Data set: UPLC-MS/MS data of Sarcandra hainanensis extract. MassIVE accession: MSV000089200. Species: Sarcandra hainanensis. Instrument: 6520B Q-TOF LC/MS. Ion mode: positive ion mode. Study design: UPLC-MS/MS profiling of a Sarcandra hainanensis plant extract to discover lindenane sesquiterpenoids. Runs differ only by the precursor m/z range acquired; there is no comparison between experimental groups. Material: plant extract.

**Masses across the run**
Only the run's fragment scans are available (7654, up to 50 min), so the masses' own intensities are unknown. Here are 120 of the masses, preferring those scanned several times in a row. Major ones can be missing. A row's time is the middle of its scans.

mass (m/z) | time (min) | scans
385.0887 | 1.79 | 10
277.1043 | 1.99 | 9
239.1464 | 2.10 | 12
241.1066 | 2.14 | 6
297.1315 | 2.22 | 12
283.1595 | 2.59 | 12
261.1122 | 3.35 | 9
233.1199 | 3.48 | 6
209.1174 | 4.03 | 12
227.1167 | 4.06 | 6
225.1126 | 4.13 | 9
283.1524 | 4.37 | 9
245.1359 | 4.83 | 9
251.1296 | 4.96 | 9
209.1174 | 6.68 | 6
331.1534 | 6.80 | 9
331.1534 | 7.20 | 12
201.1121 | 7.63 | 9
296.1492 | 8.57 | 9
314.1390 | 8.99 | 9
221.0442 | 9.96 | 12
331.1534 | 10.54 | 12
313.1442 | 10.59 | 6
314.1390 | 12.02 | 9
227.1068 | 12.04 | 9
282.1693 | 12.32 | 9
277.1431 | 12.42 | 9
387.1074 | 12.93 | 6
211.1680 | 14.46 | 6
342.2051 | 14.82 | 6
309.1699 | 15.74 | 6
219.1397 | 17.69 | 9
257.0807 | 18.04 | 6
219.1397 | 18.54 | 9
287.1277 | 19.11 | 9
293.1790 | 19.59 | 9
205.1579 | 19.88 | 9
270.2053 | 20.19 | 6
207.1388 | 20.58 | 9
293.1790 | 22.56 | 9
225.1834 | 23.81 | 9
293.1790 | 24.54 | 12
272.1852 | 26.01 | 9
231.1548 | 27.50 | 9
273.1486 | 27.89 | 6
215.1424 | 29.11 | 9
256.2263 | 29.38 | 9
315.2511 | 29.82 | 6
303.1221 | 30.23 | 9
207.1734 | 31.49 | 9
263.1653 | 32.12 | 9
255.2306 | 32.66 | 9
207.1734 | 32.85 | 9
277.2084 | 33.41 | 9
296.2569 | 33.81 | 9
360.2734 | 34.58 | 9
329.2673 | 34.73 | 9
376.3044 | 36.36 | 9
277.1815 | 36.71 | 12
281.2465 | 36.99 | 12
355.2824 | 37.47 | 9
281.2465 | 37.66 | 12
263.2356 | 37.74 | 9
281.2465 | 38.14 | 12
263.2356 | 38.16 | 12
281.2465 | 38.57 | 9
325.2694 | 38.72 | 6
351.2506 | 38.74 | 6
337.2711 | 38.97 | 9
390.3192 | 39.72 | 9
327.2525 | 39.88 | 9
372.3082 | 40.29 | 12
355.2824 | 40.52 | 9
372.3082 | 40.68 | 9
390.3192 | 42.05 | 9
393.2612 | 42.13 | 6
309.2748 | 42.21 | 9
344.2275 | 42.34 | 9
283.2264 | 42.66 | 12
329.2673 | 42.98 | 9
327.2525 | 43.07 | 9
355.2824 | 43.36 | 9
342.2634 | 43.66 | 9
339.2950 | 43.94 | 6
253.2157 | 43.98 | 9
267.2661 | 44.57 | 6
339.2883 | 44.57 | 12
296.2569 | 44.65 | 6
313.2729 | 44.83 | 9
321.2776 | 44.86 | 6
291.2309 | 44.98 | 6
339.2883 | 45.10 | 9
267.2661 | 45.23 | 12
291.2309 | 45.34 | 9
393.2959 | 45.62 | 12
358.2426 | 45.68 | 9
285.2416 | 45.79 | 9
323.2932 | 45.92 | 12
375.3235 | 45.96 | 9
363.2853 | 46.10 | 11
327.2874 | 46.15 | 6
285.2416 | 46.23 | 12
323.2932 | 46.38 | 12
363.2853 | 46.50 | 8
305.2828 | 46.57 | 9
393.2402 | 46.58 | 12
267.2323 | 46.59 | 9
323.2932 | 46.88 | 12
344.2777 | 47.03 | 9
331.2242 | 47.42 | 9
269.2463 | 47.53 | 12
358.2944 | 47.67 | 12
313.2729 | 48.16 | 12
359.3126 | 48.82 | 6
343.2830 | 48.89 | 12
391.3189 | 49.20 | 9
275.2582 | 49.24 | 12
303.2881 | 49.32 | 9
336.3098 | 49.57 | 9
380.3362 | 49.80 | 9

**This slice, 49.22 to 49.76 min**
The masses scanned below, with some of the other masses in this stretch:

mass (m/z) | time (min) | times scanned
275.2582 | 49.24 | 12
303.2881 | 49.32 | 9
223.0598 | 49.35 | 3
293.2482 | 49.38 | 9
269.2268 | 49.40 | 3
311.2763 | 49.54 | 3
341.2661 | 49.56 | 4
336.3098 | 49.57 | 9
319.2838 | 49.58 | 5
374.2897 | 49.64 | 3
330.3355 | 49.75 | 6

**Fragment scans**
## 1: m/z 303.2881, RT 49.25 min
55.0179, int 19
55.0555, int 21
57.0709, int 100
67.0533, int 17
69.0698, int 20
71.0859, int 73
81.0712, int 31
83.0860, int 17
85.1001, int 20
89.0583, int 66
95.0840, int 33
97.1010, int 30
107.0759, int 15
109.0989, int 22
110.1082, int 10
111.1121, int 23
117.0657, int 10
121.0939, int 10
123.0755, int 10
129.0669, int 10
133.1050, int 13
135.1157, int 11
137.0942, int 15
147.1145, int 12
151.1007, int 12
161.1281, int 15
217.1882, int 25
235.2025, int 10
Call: Ion formula probably C18H39O3+. A better scan would help confirm this.
Fragment ions:
135.1157: C10H15+
97.1010: C7H13+
95.0840: C7H11+
85.1001: C6H13+
83.0860: C6H11+
71.0859: C5H11+
69.0698: C5H9+
67.0533: C5H7+
57.0709: C4H9+
55.0555: C4H7+
55.0179: C3H3O+
Ranked candidates for C18H38O3 [M+H]+:
0.15 octadecane-1,2,3-triol, CCCCCCCCCCCCCCCC(O)C(O)CO
0.05 octadecane-1,3,4-triol, CCCCCCCCCCCCCCC(O)C(O)CCO
0.03 octadecane-1,9,10-triol, CCCCCCCCC(O)C(O)CCCCCCCCO
0.77 not listed

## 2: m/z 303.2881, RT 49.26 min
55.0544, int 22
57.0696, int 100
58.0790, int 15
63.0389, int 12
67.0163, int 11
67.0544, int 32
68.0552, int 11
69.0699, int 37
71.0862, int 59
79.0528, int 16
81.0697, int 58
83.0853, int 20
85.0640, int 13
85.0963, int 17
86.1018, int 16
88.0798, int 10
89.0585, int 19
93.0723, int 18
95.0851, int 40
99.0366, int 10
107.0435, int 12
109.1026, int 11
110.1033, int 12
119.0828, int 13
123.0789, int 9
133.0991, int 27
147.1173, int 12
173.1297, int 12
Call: Ion formula probably C18H39O3+. A better scan would help confirm this.
Fragment ions:
95.0851: C7H11+
85.0640: C5H9O+
83.0853: C6H11+
81.0697: C6H9+
79.0528: C6H7+
71.0862: C5H11+
69.0699: C5H9+
67.0544: C5H7+
57.0696: C4H9+
55.0544: C4H7+
Ranked candidates for C18H38O3 [M+H]+:
0.15 octadecane-1,2,3-triol, CCCCCCCCCCCCCCCC(O)C(O)CO
0.05 octadecane-1,3,4-triol, CCCCCCCCCCCCCCC(O)C(O)CCO
0.03 octadecane-1,9,10-triol, CCCCCCCCC(O)C(O)CCCCCCCCO
0.77 not listed

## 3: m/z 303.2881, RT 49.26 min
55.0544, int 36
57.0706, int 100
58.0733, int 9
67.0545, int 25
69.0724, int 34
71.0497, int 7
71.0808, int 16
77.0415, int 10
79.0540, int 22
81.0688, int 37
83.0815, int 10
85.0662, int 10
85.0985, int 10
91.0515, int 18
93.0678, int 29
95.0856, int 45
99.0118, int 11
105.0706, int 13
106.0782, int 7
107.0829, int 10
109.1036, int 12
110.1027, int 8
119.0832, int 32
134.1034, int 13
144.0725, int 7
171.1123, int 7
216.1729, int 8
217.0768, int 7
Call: Ion formula probably C18H39O3+. A better scan would help confirm this.
Fragment ions:
95.0856: C7H11+
81.0688: C6H9+
79.0540: C6H7+
71.0497: C4H7O+
67.0545: C5H7+
57.0706: C4H9+
55.0544: C4H7+
Ranked candidates for C18H38O3 [M+H]+:
0.15 octadecane-1,2,3-triol, CCCCCCCCCCCCCCCC(O)C(O)CO
0.05 octadecane-1,3,4-triol, CCCCCCCCCCCCCCC(O)C(O)CCO
0.03 octadecane-1,9,10-triol, CCCCCCCCC(O)C(O)CCCCCCCCO
0.77 not listed

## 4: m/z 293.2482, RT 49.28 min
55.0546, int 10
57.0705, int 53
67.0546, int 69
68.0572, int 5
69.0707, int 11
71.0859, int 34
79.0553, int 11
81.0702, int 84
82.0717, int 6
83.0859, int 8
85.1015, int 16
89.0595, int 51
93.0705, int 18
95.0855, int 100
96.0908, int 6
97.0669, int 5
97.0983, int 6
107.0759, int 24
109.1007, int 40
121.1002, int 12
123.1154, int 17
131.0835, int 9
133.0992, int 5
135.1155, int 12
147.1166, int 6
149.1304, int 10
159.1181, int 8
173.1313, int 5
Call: Tentatively the lipid FA 18:3 methyl ester (C19H32O2, [M+H]+).
Fragment ions:
149.1304: C11H17+
147.1166: C11H15+
135.1155: C10H15+
123.1154: C9H15+
109.1007: C8H13+
95.0855: C7H11+
93.0705: C7H9+
85.1015: C6H13+
83.0859: C6H11+
81.0702: C6H9+
79.0553: C6H7+
71.0859: C5H11+
69.0707: C5H9+
67.0546: C5H7+
57.0705: C4H9+
55.0546: C4H7+

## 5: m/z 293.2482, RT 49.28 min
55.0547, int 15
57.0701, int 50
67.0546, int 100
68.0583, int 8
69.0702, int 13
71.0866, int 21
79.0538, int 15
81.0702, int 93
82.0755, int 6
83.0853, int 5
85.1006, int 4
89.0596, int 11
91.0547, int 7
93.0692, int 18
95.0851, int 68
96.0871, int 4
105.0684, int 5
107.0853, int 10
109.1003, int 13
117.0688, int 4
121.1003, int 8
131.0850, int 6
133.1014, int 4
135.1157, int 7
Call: Tentatively the lipid FA 18:3 methyl ester (C19H32O2, [M+H]+).
Fragment ions:
135.1157: C10H15+
117.0688: C9H9+
109.1003: C8H13+
107.0853: C8H11+
105.0684: C8H9+
95.0851: C7H11+
93.0692: C7H9+
91.0547: C7H7+
85.1006: C6H13+
83.0853: C6H11+
81.0702: C6H9+
79.0538: C6H7+
71.0866: C5H11+
69.0702: C5H9+
67.0546: C5H7+
57.0701: C4H9+
55.0547: C4H7+

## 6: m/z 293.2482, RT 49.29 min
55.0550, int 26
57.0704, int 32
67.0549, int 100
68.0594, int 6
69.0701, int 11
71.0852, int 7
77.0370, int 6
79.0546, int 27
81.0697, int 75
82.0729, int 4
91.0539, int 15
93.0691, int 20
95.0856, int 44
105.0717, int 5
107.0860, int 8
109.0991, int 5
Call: Ion C19H33O2+, likely [M+H]+ of C19H32O2; structure open. Likely class: Fatty Acyls.
Fragment ions:
109.0991: C8H13+
107.0860: C8H11+
95.0856: C7H11+
93.0691: C7H9+
91.0539: C7H7+
81.0697: C6H9+
79.0546: C6H7+
77.0370: C6H5+
71.0852: C5H11+
69.0701: C5H9+
67.0549: C5H7+
57.0704: C4H9+
55.0550: C4H7+

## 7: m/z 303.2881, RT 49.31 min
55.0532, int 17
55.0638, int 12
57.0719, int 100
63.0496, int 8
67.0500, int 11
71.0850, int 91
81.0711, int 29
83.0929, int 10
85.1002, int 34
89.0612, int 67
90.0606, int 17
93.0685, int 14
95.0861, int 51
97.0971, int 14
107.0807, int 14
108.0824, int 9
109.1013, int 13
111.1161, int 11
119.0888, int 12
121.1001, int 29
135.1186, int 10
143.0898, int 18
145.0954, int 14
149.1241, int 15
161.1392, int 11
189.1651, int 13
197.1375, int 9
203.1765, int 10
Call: Ion formula probably C18H39O3+. Some main peaks are unassigned, so the spectrum may be mixed.

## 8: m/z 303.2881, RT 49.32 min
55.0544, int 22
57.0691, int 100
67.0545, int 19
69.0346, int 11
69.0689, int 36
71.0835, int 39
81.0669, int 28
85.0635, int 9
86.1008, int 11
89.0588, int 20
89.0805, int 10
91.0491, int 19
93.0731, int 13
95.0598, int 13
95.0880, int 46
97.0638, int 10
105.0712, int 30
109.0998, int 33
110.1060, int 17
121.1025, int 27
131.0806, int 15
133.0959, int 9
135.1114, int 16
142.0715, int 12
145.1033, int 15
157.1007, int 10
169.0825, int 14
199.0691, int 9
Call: Ion formula probably C18H39O3+. A better scan would help confirm this.

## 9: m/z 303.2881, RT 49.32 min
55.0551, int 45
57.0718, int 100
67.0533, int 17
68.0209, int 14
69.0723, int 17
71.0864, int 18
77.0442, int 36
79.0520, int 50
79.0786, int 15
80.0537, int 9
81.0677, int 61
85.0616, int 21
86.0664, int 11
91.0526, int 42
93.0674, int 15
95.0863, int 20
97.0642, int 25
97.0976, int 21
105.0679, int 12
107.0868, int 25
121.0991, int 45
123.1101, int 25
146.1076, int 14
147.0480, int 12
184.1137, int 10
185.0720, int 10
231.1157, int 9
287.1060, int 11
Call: Ion formula probably C18H39O3+. A better scan would help confirm this. Some main peaks are unassigned, so the spectrum may be mixed.

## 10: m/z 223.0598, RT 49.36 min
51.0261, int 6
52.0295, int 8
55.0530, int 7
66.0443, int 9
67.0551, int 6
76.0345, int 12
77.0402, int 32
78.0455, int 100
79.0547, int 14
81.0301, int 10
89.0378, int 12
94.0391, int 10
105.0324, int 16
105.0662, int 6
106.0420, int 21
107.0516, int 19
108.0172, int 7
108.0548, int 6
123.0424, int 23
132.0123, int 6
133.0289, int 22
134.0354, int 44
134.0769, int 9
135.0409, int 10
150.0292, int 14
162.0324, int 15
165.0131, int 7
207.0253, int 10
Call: Likely Isofraxidin, COc1cc2ccc(=O)oc2c(OC)c1O or a close isomer (C11H10O5, [M+H]+).
Fragment ions:
133.0289: C8H5O2+ (loss of C3H6O3)
123.0424: C7H7O2+
105.0324: C7H5O+
89.0378: C7H5+
79.0547: C6H7+
67.0551: C5H7+
55.0530: C4H7+
Ranked candidates for C11H10O5 [M+H]+:
0.08 Isofraxidin, COc1cc2ccc(=O)oc2c(OC)c1O
0.08 Fraxidin, COc1cc2ccc(=O)oc2c(O)c1OC
0.84 not listed

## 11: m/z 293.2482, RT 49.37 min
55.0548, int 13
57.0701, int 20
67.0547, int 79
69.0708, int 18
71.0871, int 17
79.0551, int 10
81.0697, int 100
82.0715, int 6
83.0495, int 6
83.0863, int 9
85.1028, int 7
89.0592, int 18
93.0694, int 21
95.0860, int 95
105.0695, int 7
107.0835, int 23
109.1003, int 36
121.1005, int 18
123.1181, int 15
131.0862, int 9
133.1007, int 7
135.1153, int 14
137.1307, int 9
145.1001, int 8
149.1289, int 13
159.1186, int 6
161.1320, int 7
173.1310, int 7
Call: Tentatively the lipid FA 18:3 methyl ester (C19H32O2, [M+H]+).
Fragment ions:
161.1320: C12H17+
137.1307: C10H17+
135.1153: C10H15+
109.1003: C8H13+
107.0835: C8H11+
105.0695: C8H9+
95.0860: C7H11+
93.0694: C7H9+
83.0863: C6H11+
83.0495: C5H7O+
81.0697: C6H9+
79.0551: C6H7+
69.0708: C5H9+
67.0547: C5H7+
57.0701: C4H9+
55.0548: C4H7+

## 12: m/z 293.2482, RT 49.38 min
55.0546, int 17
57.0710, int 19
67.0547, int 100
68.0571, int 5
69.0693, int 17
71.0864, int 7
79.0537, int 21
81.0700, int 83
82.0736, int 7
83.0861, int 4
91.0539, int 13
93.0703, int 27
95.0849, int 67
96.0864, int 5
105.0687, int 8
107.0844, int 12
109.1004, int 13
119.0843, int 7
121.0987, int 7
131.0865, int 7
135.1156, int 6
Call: Tentatively the lipid FA 18:3 methyl ester (C19H32O2, [M+H]+).
Fragment ions:
135.1156: C10H15+
119.0843: C9H11+
109.1004: C8H13+
107.0844: C8H11+
105.0687: C8H9+
95.0849: C7H11+
93.0703: C7H9+
91.0539: C7H7+
83.0861: C6H11+
81.0700: C6H9+
79.0537: C6H7+
71.0864: C5H11+
69.0693: C5H9+
67.0547: C5H7+
57.0710: C4H9+
55.0546: C4H7+

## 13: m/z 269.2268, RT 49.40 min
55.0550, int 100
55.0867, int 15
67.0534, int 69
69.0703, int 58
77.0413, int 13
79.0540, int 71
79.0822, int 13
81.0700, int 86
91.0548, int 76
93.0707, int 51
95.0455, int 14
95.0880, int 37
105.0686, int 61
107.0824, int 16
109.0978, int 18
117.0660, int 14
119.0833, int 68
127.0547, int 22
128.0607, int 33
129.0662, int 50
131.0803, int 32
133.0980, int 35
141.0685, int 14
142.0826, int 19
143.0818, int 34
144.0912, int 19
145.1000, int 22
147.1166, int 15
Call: Ion formula probably C20H29+.
Fragment ions:
147.1166: C11H15+
141.0685: C11H9+
127.0547: C10H7+
105.0686: C8H9+
93.0707: C7H9+
91.0548: C7H7+
81.0700: C6H9+
79.0540: C6H7+
69.0703: C5H9+
67.0534: C5H7+
55.0550: C4H7+

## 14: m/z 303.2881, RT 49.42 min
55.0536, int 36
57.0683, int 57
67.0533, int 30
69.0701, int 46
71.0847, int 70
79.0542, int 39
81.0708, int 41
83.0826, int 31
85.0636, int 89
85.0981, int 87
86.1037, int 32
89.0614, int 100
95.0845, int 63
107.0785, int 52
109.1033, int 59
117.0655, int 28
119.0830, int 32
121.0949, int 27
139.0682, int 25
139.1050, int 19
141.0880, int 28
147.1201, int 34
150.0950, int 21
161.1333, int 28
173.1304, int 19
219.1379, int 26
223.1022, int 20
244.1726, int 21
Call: Ion formula probably C18H39O3+. Some main peaks are unassigned, so the spectrum may be mixed.

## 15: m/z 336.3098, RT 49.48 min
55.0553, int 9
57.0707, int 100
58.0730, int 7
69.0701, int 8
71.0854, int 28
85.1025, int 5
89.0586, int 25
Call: [M+NH4]+ of C18H38O4; a weak lead is Triethylene Glycol Monododecyl Ether, CCCCCCCCCCCCOCCOCCOCCO or something close to it.
Fragment ions:
71.0854: C5H11+
69.0701: C5H9+
57.0707: C4H9+
55.0553: C4H7+

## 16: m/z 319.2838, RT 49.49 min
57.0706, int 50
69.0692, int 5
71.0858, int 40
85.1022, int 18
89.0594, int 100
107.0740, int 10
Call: Appears at about the same time as scan 15, and together they fit one molecule, C18H38O4, as [M+NH4]+ there and [M+H]+ here. [M+H]+, C18H38O4, C(CCCCC)CCCCCCOCCOCCOCCO, Triethylene Glycol Monododecyl Ether [level 2] Branching and double-bond position are not determined by this spectrum.
Fragment ions:
85.1022: C6H13+
71.0858: C5H11+
69.0692: C5H9+
57.0706: C4H9+

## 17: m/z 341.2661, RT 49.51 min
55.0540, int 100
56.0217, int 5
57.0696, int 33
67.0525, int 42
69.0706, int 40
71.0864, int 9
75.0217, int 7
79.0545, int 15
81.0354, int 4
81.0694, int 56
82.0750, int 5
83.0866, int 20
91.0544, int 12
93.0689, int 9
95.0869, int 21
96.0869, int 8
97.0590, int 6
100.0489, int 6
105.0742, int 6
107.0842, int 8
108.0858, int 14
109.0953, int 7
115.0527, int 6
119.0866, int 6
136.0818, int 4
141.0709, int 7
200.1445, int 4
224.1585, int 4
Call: Elutes with scan 16, and the two masses fit one molecule, C18H38O4, as [M+H]+ there and [M+Na]+ here. Without that clue: Ion C20H37O4+, likely [M+H]+ of C20H36O4; structure open.
Fragment ions:
115.0527: C9H7+
107.0842: C8H11+
93.0689: C7H9+
91.0544: C7H7+
83.0866: C6H11+
81.0694: C6H9+
79.0545: C6H7+
71.0864: C5H11+
69.0706: C5H9+
67.0525: C5H7+
57.0696: C4H9+
55.0540: C4H7+

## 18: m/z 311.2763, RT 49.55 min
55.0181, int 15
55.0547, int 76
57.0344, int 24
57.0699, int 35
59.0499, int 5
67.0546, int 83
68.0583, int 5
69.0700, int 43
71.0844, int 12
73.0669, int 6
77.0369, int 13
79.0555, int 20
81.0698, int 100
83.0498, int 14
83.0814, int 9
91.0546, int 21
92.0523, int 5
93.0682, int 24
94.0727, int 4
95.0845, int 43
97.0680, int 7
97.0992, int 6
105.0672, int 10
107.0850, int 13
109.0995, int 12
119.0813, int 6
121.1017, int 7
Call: Small ions: 107.0850 C8H11+, 97.0992 C7H13+, 91.0546 C7H7+, 83.0498 C5H7O+, 81.0698 C6H9+, 71.0844 C5H11+, 69.0700 C5H9+, 67.0546 C5H7+, 57.0699 C4H9+, 57.0344 C3H5O+, 55.0547 C4H7+, 55.0181 C3H3O+. No formula scored well. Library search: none.

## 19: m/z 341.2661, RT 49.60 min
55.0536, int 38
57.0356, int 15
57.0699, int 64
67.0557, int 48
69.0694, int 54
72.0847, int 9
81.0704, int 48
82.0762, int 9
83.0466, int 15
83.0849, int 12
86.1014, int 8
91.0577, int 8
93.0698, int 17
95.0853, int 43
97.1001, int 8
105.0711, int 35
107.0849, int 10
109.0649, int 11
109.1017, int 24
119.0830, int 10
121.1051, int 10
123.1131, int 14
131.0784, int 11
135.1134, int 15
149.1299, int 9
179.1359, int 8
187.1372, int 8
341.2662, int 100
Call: Appears at about the same time as scan 16, and the two masses fit one molecule, C18H38O4, as [M+H]+ there and [M+Na]+ here. Without that clue: The ion is C20H37O4+.
Fragment ions:
341.2662: C20H37O4+ (precursor)
109.1017: C8H13+
109.0649: C7H9O+
107.0849: C8H11+
97.1001: C7H13+
95.0853: C7H11+
93.0698: C7H9+
83.0849: C6H11+
81.0704: C6H9+
69.0694: C5H9+
57.0699: C4H9+
55.0536: C4H7+

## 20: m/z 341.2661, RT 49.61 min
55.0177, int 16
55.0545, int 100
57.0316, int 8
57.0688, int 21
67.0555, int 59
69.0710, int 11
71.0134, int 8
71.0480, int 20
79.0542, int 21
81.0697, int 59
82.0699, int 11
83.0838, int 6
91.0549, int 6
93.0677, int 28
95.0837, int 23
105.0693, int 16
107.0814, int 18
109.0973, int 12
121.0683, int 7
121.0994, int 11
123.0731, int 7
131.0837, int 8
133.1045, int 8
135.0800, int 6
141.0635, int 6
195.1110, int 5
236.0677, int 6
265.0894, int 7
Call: Elutes with scan 16, and together they fit one molecule, C18H38O4, as [M+H]+ there and [M+Na]+ here. So this ion is probably C18H38NaO4+.
Fragment ions:
105.0693: C8H9+
91.0549: C7H7+
83.0838: C6H11+
81.0697: C6H9+
79.0542: C6H7+
71.0480: C4H7O+
71.0134: C3H3O2+
69.0710: C5H9+
67.0555: C5H7+
57.0688: C4H9+
55.0545: C4H7+
55.0177: C3H3O+

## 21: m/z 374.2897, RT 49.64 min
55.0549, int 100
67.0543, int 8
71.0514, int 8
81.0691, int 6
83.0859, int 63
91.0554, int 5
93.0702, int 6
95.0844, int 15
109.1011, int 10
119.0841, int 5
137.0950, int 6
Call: Ion C20H40NO5+, likely [M+NH4]+ of C20H36O5; structure open.
Fragment ions:
137.0950: C9H13O+
119.0841: C9H11+
109.1011: C8H13+
95.0844: C7H11+
93.0702: C7H9+
83.0859: C6H11+
81.0691: C6H9+
67.0543: C5H7+
55.0549: C4H7+

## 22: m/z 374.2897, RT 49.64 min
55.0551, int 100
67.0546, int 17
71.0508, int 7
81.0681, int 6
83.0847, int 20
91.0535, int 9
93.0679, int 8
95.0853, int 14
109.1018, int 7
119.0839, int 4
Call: The ion is C20H40NO5+.
Fragment ions:
119.0839: C9H11+
109.1018: C8H13+
95.0853: C7H11+
93.0679: C7H9+
91.0535: C7H7+
83.0847: C6H11+
81.0681: C6H9+
67.0546: C5H7+
55.0551: C4H7+

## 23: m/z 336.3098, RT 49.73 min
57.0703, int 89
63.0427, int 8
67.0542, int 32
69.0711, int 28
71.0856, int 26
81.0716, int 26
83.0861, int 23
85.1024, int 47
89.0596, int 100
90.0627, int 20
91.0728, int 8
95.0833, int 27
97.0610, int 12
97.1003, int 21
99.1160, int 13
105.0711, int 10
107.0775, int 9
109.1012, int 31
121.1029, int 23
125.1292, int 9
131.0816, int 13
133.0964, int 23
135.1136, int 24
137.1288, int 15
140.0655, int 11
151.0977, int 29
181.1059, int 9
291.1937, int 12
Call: This mass peaks at the same time as that of scan 16, and together they fit one molecule, C18H38O4, as [M+H]+ there and [M+NH4]+ here. [M+NH4]+ of C18H38O4; a weak lead is Triethylene Glycol Monododecyl Ether, CCCCCCCCCCCCOCCOCCOCCO or something close to it. A better scan would help confirm this.
Fragment ions:
109.1012: C8H13+
99.1160: C7H15+
97.1003: C7H13+
83.0861: C6H11+
71.0856: C5H11+
69.0711: C5H9+
67.0542: C5H7+
63.0427: C2H7O2+
57.0703: C4H9+

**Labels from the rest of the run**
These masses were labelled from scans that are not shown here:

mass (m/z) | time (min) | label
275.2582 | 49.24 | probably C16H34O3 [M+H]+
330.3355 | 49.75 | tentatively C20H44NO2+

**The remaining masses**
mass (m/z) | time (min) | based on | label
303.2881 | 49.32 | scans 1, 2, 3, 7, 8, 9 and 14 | tentatively C18H39O3+
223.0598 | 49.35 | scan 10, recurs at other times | likely Isofraxidin or an isomer, C11H10O5 [M+H]+ (perhaps background, or a peak's tail)
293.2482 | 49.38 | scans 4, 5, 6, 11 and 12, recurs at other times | tentatively FA 18:3 methyl ester, C19H32O2 [M+H]+ (perhaps background, or a peak's tail)
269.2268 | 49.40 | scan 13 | tentatively C20H29+
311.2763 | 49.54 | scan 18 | unknown
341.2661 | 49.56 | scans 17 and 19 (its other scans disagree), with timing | probably C20H36O4 [M+H]+, though it may just be [M+Na]+ of the molecule that gives 319.2838 (putatively Triethylene Glycol Monododecyl Ether or an isomer), usually a lab contaminant
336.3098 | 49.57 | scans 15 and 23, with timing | probably [M+NH4]+ of the molecule that gives 319.2838 (putatively Triethylene Glycol Monododecyl Ether or an isomer), usually a lab contaminant
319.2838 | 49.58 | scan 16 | putatively Triethylene Glycol Monododecyl Ether or an isomer, C18H38O4 [M+H]+, usually a lab contaminant
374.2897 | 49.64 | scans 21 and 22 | probably C20H36O5 [M+NH4]+

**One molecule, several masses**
- At 49.58 min, 2 masses probably come from one molecule, putatively Triethylene Glycol Monododecyl Ether or an isomer (C18H38O4), usually a lab contaminant: 319.2838 [M+H]+ and 336.3098 [M+NH4]+.